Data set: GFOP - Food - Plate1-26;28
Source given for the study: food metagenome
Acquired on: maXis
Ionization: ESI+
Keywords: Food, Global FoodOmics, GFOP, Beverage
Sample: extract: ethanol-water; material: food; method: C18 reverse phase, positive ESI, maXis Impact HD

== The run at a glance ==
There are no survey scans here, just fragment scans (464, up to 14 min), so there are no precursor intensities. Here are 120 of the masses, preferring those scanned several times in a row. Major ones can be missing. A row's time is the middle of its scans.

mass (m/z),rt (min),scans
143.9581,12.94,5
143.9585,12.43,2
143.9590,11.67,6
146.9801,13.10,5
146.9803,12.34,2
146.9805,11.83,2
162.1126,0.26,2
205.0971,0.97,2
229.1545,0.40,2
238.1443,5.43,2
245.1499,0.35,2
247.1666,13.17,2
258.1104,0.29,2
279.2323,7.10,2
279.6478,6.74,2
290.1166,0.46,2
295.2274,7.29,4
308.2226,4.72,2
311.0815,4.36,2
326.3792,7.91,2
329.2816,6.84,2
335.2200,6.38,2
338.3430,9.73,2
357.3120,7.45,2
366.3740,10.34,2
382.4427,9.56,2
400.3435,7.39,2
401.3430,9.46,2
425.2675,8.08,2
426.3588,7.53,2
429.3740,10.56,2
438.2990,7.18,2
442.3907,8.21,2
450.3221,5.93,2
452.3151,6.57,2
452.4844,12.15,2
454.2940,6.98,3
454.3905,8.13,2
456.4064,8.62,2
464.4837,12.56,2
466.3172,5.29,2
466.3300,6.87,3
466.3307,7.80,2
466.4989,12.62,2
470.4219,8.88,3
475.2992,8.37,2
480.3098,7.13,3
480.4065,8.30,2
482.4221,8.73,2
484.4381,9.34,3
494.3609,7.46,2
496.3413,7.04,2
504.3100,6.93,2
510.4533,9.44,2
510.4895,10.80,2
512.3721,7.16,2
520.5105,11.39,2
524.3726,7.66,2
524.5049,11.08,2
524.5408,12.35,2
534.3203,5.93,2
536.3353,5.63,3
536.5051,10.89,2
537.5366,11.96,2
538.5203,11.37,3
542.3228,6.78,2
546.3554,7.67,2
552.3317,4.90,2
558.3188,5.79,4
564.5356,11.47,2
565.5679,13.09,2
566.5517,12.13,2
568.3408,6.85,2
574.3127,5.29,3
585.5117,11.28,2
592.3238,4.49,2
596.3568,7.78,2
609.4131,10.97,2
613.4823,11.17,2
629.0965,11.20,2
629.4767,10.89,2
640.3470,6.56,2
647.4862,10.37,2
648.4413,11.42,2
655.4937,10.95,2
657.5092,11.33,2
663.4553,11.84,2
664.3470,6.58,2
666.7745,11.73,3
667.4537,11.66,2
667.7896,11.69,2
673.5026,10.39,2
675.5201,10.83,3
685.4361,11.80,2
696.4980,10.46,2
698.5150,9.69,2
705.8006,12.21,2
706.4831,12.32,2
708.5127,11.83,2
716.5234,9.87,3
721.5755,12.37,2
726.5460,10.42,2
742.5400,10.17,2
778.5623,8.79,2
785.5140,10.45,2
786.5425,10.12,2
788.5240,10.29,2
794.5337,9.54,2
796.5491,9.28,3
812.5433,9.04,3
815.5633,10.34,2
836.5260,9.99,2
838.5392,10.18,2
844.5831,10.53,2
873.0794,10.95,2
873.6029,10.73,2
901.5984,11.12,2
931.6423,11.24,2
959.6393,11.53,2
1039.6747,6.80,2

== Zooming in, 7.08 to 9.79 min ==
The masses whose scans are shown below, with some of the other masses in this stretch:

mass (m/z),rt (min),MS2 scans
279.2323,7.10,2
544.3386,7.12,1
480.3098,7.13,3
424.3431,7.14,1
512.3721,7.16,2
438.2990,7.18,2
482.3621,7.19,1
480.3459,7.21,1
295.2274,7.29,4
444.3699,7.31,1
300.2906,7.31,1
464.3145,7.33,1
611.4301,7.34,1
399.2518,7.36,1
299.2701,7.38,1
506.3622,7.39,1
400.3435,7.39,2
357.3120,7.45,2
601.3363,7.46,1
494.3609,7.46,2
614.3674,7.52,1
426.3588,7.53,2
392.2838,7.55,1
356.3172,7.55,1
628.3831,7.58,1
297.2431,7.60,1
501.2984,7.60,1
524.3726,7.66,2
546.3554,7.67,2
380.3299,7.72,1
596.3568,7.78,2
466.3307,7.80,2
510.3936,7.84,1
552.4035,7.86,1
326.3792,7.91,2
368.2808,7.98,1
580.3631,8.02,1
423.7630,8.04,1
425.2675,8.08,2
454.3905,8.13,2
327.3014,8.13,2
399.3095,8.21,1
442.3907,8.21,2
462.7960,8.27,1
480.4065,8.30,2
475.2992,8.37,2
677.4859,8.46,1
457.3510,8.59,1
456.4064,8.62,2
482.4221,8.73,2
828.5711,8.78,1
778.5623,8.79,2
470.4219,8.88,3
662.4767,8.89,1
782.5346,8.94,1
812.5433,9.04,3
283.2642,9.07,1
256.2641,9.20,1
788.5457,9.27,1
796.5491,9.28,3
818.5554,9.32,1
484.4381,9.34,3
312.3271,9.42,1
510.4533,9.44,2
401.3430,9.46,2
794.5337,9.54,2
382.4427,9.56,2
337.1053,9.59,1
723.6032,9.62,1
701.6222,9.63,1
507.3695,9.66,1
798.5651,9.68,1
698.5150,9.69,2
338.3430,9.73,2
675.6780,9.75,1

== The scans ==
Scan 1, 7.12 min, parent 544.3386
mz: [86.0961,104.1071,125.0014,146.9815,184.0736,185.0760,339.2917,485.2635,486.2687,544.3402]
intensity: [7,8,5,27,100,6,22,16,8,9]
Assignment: The ion is C26H52NNaO7P+. Class: Glycerophospholipids.
Annotated peaks: 544.3402: C26H52NNaO7P+ (precursor); 485.2635: C23H43NaO7P+ (C3H9N lost); 339.2917: C21H39O3+; 146.9815: C2H5NaO4P+; 104.1071: C5H14NO+; 86.0961: C5H12N+

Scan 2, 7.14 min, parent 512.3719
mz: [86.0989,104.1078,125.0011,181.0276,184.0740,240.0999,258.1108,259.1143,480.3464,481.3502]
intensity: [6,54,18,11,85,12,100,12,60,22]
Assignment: Likely formula C25H54NO7P ([M+H]+, ion C25H55NO7P+). Class: Glycerophospholipids.
Ranked candidates for C25H54NO7P [M+H]+: 1-O-(2-methoxyhexadecyl)-glycerol-3-phosphocholine, CCCCCCCCCCCCCCC(COCC(O)COP(=O)([O-])OCC[N+](C)(C)C)OC, p=0.23; CCCCCCCCCCCCCCCC(OC)OCC(O)COP(=O)([O-])OCC[N+](C)(C)C (in silico), p=0.13; not listed, p=0.64
Annotated peaks: 480.3464: C24H51NO6P+ (CH4O lost); 258.1108: C8H21NO6P+; 240.0999: C8H19NO5P+; 125.0011: C2H6O4P+; 104.1078: C5H14NO+

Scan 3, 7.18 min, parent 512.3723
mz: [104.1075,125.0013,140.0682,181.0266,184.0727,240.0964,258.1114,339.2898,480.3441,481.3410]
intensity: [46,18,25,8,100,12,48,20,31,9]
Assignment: Likely formula C25H54NO7P ([M+H]+, ion C25H55NO7P+). Class: Glycerophospholipids.
Ranked candidates for C25H54NO7P [M+H]+: 1-O-(2-methoxyhexadecyl)-glycerol-3-phosphocholine, CCCCCCCCCCCCCCC(COCC(O)COP(=O)([O-])OCC[N+](C)(C)C)OC, p=0.23; CCCCCCCCCCCCCCCC(OC)OCC(O)COP(=O)([O-])OCC[N+](C)(C)C (in silico), p=0.13; not listed, p=0.64
Annotated peaks: 480.3441: C24H51NO6P+ (CH4O lost); 258.1114: C8H21NO6P+; 181.0266: C5H10O5P+; 104.1075: C5H14NO+

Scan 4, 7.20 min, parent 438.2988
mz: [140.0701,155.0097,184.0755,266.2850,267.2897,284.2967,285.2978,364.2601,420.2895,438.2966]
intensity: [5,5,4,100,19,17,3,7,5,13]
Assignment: Level 3: C21H44NO6P | [M+H]+ | LPE O-16:1 or isomer. (ether lysophosphatidylethanolamine).
Annotated peaks: 438.2966: C21H45NO6P+ (precursor); 420.2895: C21H43NO5P+ (H2O lost); 364.2601: C18H39NO4P+ (C3H6O2 lost); 284.2967: C18H38NO+; 266.2850: C18H36N+

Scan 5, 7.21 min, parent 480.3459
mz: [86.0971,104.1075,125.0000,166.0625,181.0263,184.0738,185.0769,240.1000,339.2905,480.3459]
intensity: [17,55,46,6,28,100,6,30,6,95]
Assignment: The ion is C24H51NO6P+. Class: Glycerophospholipids.
Annotated peaks: 480.3459: C24H51NO6P+ (precursor); 339.2905: C21H39O3+; 240.1000: C8H19NO5P+; 181.0263: C5H10O5P+; 166.0625: C5H13NO3P+; 125.0000: C2H6O4P+; 104.1075: C5H14NO+; 86.0971: C5H12N+

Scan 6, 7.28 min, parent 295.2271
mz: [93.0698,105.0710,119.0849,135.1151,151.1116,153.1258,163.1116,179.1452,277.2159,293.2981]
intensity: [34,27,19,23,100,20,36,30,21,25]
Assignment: The ion is C18H31O3+.
Annotated peaks: 277.2159: C18H29O2+ (H2O lost); 163.1116: C11H15O+; 151.1116: C10H15O+; 119.0849: C9H11+; 105.0710: C8H9+; 93.0698: C7H9+

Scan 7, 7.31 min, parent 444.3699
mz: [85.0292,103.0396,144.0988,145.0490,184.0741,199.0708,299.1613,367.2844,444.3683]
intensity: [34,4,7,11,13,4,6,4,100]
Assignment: By mass alone: 103.0396 C4H7O3+, 85.0292 C4H5O2+. No confident formula. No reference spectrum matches.

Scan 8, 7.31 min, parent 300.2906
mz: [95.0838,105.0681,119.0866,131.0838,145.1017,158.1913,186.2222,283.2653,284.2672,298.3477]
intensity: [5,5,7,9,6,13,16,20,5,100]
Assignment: The ion is C18H38NO2+. A better scan would help confirm this. Much of the strong signal is not assigned to this ion.

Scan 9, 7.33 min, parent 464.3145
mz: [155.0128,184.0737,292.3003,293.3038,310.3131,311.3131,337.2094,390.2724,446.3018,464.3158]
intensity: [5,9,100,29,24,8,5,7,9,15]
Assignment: Likely formula C23H46NO6P ([M+H]+, ion C23H47NO6P+). Class: Glycerophospholipids.
Ranked candidates for C23H46NO6P [M+H]+: CCCCCC=CCC=CCCCCCCCCNCCOP(=O)(O)OCC(O)CO (in silico), p=0.14; not listed, p=0.86
Annotated peaks: 464.3158: C23H47NO6P+ (precursor); 446.3018: C23H45NO5P+ (H2O lost); 292.3003: C20H38N+

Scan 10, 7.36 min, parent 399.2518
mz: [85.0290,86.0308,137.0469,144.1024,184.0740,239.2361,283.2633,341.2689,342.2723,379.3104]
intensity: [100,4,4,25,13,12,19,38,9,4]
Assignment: Ion formula probably C23H36NaO4+. Another ion of the same compound would help confirm this.
Annotated peaks: 85.0290: C4H5O2+

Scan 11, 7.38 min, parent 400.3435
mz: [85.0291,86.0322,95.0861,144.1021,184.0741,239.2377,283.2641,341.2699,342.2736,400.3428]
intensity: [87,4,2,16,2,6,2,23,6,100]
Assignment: The ion is C23H46NO4+. Class: Fatty Acyls.
Annotated peaks: 400.3428: C23H46NO4+ (precursor); 341.2699: C20H37O4+ (C3H9N lost); 239.2377: C16H31O+; 144.1021: C7H14NO2+; 85.0291: C4H5O2+

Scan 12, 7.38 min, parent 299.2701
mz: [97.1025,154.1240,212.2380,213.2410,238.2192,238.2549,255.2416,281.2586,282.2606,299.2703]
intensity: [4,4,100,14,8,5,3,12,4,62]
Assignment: Losses from the precursor: H2O to 281.2586. Tentative formulas, best first: C17H35N2O2+, score 0.88. Top candidate: [M+H]+ of C17H34N2O2. Assuming C17H35N2O2+: fragments: 281.2586 C17H33N2O+, 212.2380 C14H30N+. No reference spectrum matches.

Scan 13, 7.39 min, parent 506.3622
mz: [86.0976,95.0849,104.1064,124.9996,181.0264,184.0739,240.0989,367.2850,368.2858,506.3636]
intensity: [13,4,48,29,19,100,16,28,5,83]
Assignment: Lipid LPC O-18:2 (C26H52NO6P, [M+H]+); chains and positions are not fixed.
Annotated peaks: 506.3636: C26H53NO6P+ (precursor); 240.0989: C8H19NO5P+; 181.0264: C5H10O5P+; 124.9996: C2H6O4P+; 104.1064: C5H14NO+; 86.0976: C5H12N+

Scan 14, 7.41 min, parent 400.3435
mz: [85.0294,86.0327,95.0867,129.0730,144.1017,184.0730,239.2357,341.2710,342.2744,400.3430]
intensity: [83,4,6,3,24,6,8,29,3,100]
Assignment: Lipid: CAR 16:0 (C23H45NO4, [M+H]+).
Annotated peaks: 400.3430: C23H46NO4+ (precursor); 341.2710: C20H37O4+ (C3H9N lost); 144.1017: C7H14NO2+; 95.0867: C7H11+; 85.0294: C4H5O2+

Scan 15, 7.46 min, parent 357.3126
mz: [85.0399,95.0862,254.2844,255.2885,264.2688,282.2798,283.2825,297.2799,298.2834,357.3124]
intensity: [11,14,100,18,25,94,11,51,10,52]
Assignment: Likely formula C20H40N2O3 ([M+H]+, ion C20H41N2O3+).
Annotated peaks: 357.3124: C20H41N2O3+ (precursor); 297.2799: C19H37O2+ (CH4N2O lost); 282.2798: C18H36NO+ (C2H5NO2 lost); 264.2688: C18H34N+ (C2H7NO3 lost); 254.2844: C17H36N+; 95.0862: C7H11+; 85.0399: C3H5N2O+

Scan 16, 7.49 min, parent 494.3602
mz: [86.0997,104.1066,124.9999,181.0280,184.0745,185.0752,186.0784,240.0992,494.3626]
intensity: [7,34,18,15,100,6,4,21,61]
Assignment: Likely formula C25H52NO6P ([M+H]+, ion C25H53NO6P+). Class: Glycerophospholipids.
Annotated peaks: 494.3626: C25H53NO6P+ (precursor); 240.0992: C8H19NO5P+; 124.9999: C2H6O4P+; 104.1066: C5H14NO+

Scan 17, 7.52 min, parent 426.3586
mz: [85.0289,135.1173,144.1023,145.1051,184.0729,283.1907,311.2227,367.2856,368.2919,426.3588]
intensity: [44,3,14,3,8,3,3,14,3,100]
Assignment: acylcarnitine; CAR 18:1; C25H47NO4; [M+H]+. Double-bond position and branching are not determined.
Annotated peaks: 426.3588: C25H48NO4+ (precursor); 367.2856: C22H39O4+ (C3H9N lost); 311.2227: C18H31O4+; 283.1907: C16H27O4+; 144.1023: C7H14NO2+; 135.1173: C10H15+; 85.0289: C4H5O2+

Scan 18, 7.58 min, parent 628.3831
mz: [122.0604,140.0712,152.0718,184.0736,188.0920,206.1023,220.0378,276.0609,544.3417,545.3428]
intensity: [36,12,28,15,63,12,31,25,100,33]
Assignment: By mass alone: 152.0718 C8H10NO2+, 140.0712 C7H10NO2+, 122.0604 C7H8NO+. No confident formula. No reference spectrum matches.

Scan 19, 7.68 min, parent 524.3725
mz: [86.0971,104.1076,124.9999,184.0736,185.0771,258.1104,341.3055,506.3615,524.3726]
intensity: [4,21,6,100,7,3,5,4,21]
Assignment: Level 3: LPC 18:0 | C26H54NO7P | [M+H]+. Branching and the place of the chain on the backbone are not determined.
Annotated peaks: 524.3726: C26H55NO7P+ (precursor); 506.3615: C26H53NO6P+ (H2O lost); 341.3055: C21H41O3+; 124.9999: C2H6O4P+; 104.1076: C5H14NO+

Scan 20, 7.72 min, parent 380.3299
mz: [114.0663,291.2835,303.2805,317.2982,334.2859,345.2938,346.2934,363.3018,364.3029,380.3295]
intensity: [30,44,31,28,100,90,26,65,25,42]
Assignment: Losses from the precursor: H2O + NH3 to 345.2938. By mass alone: 114.0663 C4H8N3O+. No confident formula. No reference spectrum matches.

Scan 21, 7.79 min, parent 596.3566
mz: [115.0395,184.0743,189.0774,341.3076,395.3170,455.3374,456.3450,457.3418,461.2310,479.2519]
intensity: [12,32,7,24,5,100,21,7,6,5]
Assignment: The ion is C28H55NO10P+. Class: Glycerophospholipids.
Annotated peaks: 456.3450: C22H51NO6P+; 455.3374: C26H47O6+; 395.3170: C24H43O4+; 341.3076: C21H41O3+; 115.0395: C5H7O3+

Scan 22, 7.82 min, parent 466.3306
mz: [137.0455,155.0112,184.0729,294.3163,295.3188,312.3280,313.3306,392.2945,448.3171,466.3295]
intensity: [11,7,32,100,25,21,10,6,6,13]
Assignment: Likely formula C23H48NO6P ([M+H]+, ion C23H49NO6P+). Class: Glycerophospholipids.
Annotated peaks: 466.3295: C23H49NO6P+ (precursor); 392.2945: C20H43NO4P+ (C3H6O2 lost); 312.3280: C20H42NO+; 294.3163: C20H40N+; 155.0112: C3H8O5P+

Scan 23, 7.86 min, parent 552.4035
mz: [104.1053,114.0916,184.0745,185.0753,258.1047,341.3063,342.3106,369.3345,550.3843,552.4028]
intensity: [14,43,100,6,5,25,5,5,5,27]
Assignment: Likely formula C28H58NO7P ([M+H]+, ion C28H59NO7P+). Class: Glycerophospholipids.
Annotated peaks: 552.4028: C28H59NO7P+ (precursor); 341.3063: C21H41O3+; 114.0916: C6H12NO+

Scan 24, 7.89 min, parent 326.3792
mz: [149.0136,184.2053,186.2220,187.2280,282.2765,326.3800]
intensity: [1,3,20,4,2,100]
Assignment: The ion is C22H48N+. Class: Organonitrogen compounds.
Annotated peaks: 326.3800: C22H48N+ (precursor); 186.2220: C12H28N+

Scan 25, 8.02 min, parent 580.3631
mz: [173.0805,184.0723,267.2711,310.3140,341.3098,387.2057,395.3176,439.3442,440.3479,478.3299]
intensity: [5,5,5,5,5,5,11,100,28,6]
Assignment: Ion formula probably C28H55NO9P+. A better scan would help confirm this.
Annotated peaks: 478.3299: C24H49NO6P+; 439.3442: C26H47O5+; 395.3176: C24H43O4+; 173.0805: C8H13O4+

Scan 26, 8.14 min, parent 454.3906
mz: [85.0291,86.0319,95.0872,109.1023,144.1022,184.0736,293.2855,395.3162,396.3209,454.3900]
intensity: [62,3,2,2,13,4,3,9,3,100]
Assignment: acylcarnitine; CAR 20:1; C27H51NO4; [M+H]+.
Annotated peaks: 454.3900: C27H52NO4+ (precursor); 395.3162: C24H43O4+ (C3H9N lost); 293.2855: C20H37O+; 144.1022: C7H14NO2+; 85.0291: C4H5O2+

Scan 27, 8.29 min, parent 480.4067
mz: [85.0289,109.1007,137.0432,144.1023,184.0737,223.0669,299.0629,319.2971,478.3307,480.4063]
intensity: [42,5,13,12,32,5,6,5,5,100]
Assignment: By mass alone: 144.1023 C7H14NO2+, 109.1007 C8H13+, 85.0289 C4H5O2+. No confident formula. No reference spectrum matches.

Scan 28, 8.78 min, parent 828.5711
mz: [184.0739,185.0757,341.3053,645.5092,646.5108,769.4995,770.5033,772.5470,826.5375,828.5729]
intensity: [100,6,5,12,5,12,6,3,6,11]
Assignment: Ion formula probably C43H84NNaO10P+. Another ion of the same compound would help confirm this.
Annotated peaks: 828.5729: C43H84NNaO10P+ (precursor); 769.4995: C40H75NaO10P+ (C3H9N lost); 341.3053: C21H41O3+

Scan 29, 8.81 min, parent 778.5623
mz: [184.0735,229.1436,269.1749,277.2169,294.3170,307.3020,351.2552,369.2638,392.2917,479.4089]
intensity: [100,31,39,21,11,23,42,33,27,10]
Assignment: Probably PE O-36:2;O3, C41H80NO10P, as [M+H]+.
Annotated peaks: 479.4089: C30H55O4+; 392.2917: C20H43NO4P+; 369.2638: C21H37O5+; 351.2552: C21H35O4+; 307.3020: C21H39O+; 294.3170: C20H40N+; 277.2169: C18H29O2+; 269.1749: C15H25O4+; 229.1436: C12H21O4+

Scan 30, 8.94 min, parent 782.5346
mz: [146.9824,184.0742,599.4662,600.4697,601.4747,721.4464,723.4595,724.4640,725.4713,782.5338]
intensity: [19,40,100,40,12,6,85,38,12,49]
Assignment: Losses from the precursor: C3H9N to 723.4595. No confident formula. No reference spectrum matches. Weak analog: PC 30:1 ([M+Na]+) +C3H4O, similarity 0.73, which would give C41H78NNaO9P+.

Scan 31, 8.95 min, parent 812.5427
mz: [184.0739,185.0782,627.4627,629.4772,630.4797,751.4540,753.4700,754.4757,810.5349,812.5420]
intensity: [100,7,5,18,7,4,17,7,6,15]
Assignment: Ion formula probably C42H80NNaO10P+. Class: Glycerophospholipids.
Annotated peaks: 753.4700: C39H71NaO10P+ (C3H9N lost)

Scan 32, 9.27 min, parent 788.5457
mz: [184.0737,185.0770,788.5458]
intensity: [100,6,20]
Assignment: Probably PS 36:2, C42H78NO10P, as [M+H]+.

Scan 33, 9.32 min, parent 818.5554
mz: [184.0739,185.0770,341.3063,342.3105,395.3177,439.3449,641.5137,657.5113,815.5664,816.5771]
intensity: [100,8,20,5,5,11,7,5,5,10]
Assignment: Ion formula probably C43H81NO11P+. Class: Glycerophospholipids.
Annotated peaks: 395.3177: C24H43O4+; 341.3063: C21H41O3+

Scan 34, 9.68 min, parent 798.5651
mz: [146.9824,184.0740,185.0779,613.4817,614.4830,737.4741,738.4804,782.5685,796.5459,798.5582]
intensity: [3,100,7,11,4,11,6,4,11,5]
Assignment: Probably PC 36:4;O, C44H80NO9P, as [M+H]+.

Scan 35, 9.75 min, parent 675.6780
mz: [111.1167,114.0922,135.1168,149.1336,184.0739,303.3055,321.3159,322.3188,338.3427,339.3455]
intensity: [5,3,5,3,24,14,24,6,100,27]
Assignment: Ion formula probably C44H87N2O2+.
Annotated peaks: 338.3427: C22H44NO+; 321.3159: C22H41O+; 303.3055: C22H39+; 135.1168: C10H15+; 111.1167: C8H15+

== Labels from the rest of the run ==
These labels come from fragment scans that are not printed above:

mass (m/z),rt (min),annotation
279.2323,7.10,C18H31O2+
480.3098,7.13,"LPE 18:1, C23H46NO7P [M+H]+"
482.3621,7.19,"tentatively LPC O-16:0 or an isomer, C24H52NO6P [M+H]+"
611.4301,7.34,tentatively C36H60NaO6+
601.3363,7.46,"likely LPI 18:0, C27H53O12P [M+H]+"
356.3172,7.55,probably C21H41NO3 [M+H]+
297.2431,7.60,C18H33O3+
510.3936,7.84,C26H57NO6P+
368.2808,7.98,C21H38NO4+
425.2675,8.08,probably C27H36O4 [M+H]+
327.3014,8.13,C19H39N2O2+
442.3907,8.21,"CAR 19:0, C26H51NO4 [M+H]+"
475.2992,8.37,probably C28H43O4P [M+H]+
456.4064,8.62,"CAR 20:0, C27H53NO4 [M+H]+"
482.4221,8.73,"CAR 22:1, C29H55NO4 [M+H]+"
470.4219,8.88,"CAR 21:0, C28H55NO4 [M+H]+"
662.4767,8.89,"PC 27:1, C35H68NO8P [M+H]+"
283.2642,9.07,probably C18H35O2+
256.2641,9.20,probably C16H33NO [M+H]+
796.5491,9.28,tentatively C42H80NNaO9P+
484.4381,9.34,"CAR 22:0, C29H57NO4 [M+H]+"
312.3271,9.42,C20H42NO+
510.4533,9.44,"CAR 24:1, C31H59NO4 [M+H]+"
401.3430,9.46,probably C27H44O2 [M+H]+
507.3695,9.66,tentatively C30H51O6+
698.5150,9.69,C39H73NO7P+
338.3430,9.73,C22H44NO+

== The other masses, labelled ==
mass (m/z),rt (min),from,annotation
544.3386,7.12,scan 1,C26H52NNaO7P+
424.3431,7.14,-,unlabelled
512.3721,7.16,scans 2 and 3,probably C25H54NO7P [M+H]+
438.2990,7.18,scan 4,"tentatively LPE O-16:1 or an isomer, C21H44NO6P [M+H]+"
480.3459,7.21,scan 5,C24H51NO6P+
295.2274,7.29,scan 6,C18H31O3+
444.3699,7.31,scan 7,unlabelled
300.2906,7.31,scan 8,probably C18H38NO2+ (the spectrum may be mixed)
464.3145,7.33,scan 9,probably C23H46NO6P [M+H]+
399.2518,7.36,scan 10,tentatively C23H36NaO4+
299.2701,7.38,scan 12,unlabelled
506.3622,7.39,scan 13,"LPC O-18:2, C26H52NO6P [M+H]+"
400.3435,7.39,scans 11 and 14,"CAR 16:0, C23H45NO4 [M+H]+"
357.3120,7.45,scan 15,probably C20H40N2O3 [M+H]+
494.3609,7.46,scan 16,probably C25H52NO6P [M+H]+
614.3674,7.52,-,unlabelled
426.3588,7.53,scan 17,"CAR 18:1, C25H47NO4 [M+H]+"
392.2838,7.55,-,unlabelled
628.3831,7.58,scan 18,unlabelled
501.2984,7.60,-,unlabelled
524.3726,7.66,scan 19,"LPC 18:0, C26H54NO7P [M+H]+"
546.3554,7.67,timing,probably [M+Na]+ of the molecule that gives 524.3726 (LPC 18:0)
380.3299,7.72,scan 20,unlabelled
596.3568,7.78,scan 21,C28H55NO10P+
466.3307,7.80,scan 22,probably C23H48NO6P [M+H]+
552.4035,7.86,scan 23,probably C28H58NO7P [M+H]+
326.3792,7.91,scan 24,C22H48N+
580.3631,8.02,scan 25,tentatively C28H55NO9P+
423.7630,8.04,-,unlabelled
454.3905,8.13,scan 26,"CAR 20:1, C27H51NO4 [M+H]+"
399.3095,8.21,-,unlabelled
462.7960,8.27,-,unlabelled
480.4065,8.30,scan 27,unlabelled
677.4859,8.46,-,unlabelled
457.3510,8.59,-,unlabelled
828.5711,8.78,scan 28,tentatively C43H84NNaO10P+
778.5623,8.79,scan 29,"likely PE O-36:2;O3, C41H80NO10P [M+H]+"
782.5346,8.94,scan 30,unlabelled
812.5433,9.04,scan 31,tentatively C42H80NNaO10P+
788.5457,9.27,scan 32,"likely PS 36:2, C42H78NO10P [M+H]+"
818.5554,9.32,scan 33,tentatively C43H81NO11P+
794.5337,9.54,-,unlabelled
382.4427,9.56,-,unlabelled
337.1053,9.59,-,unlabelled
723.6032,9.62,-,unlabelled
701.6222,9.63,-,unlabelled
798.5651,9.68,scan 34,"likely PC 36:4;O, C44H80NO9P [M+H]+"
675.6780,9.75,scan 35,tentatively C44H87N2O2+

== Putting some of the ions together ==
- At 7.66 min, 2 masses probably come from one molecule, LPC 18:0 (C26H54NO7P): 524.3726 [M+H]+ and 546.3554 [M+Na]+.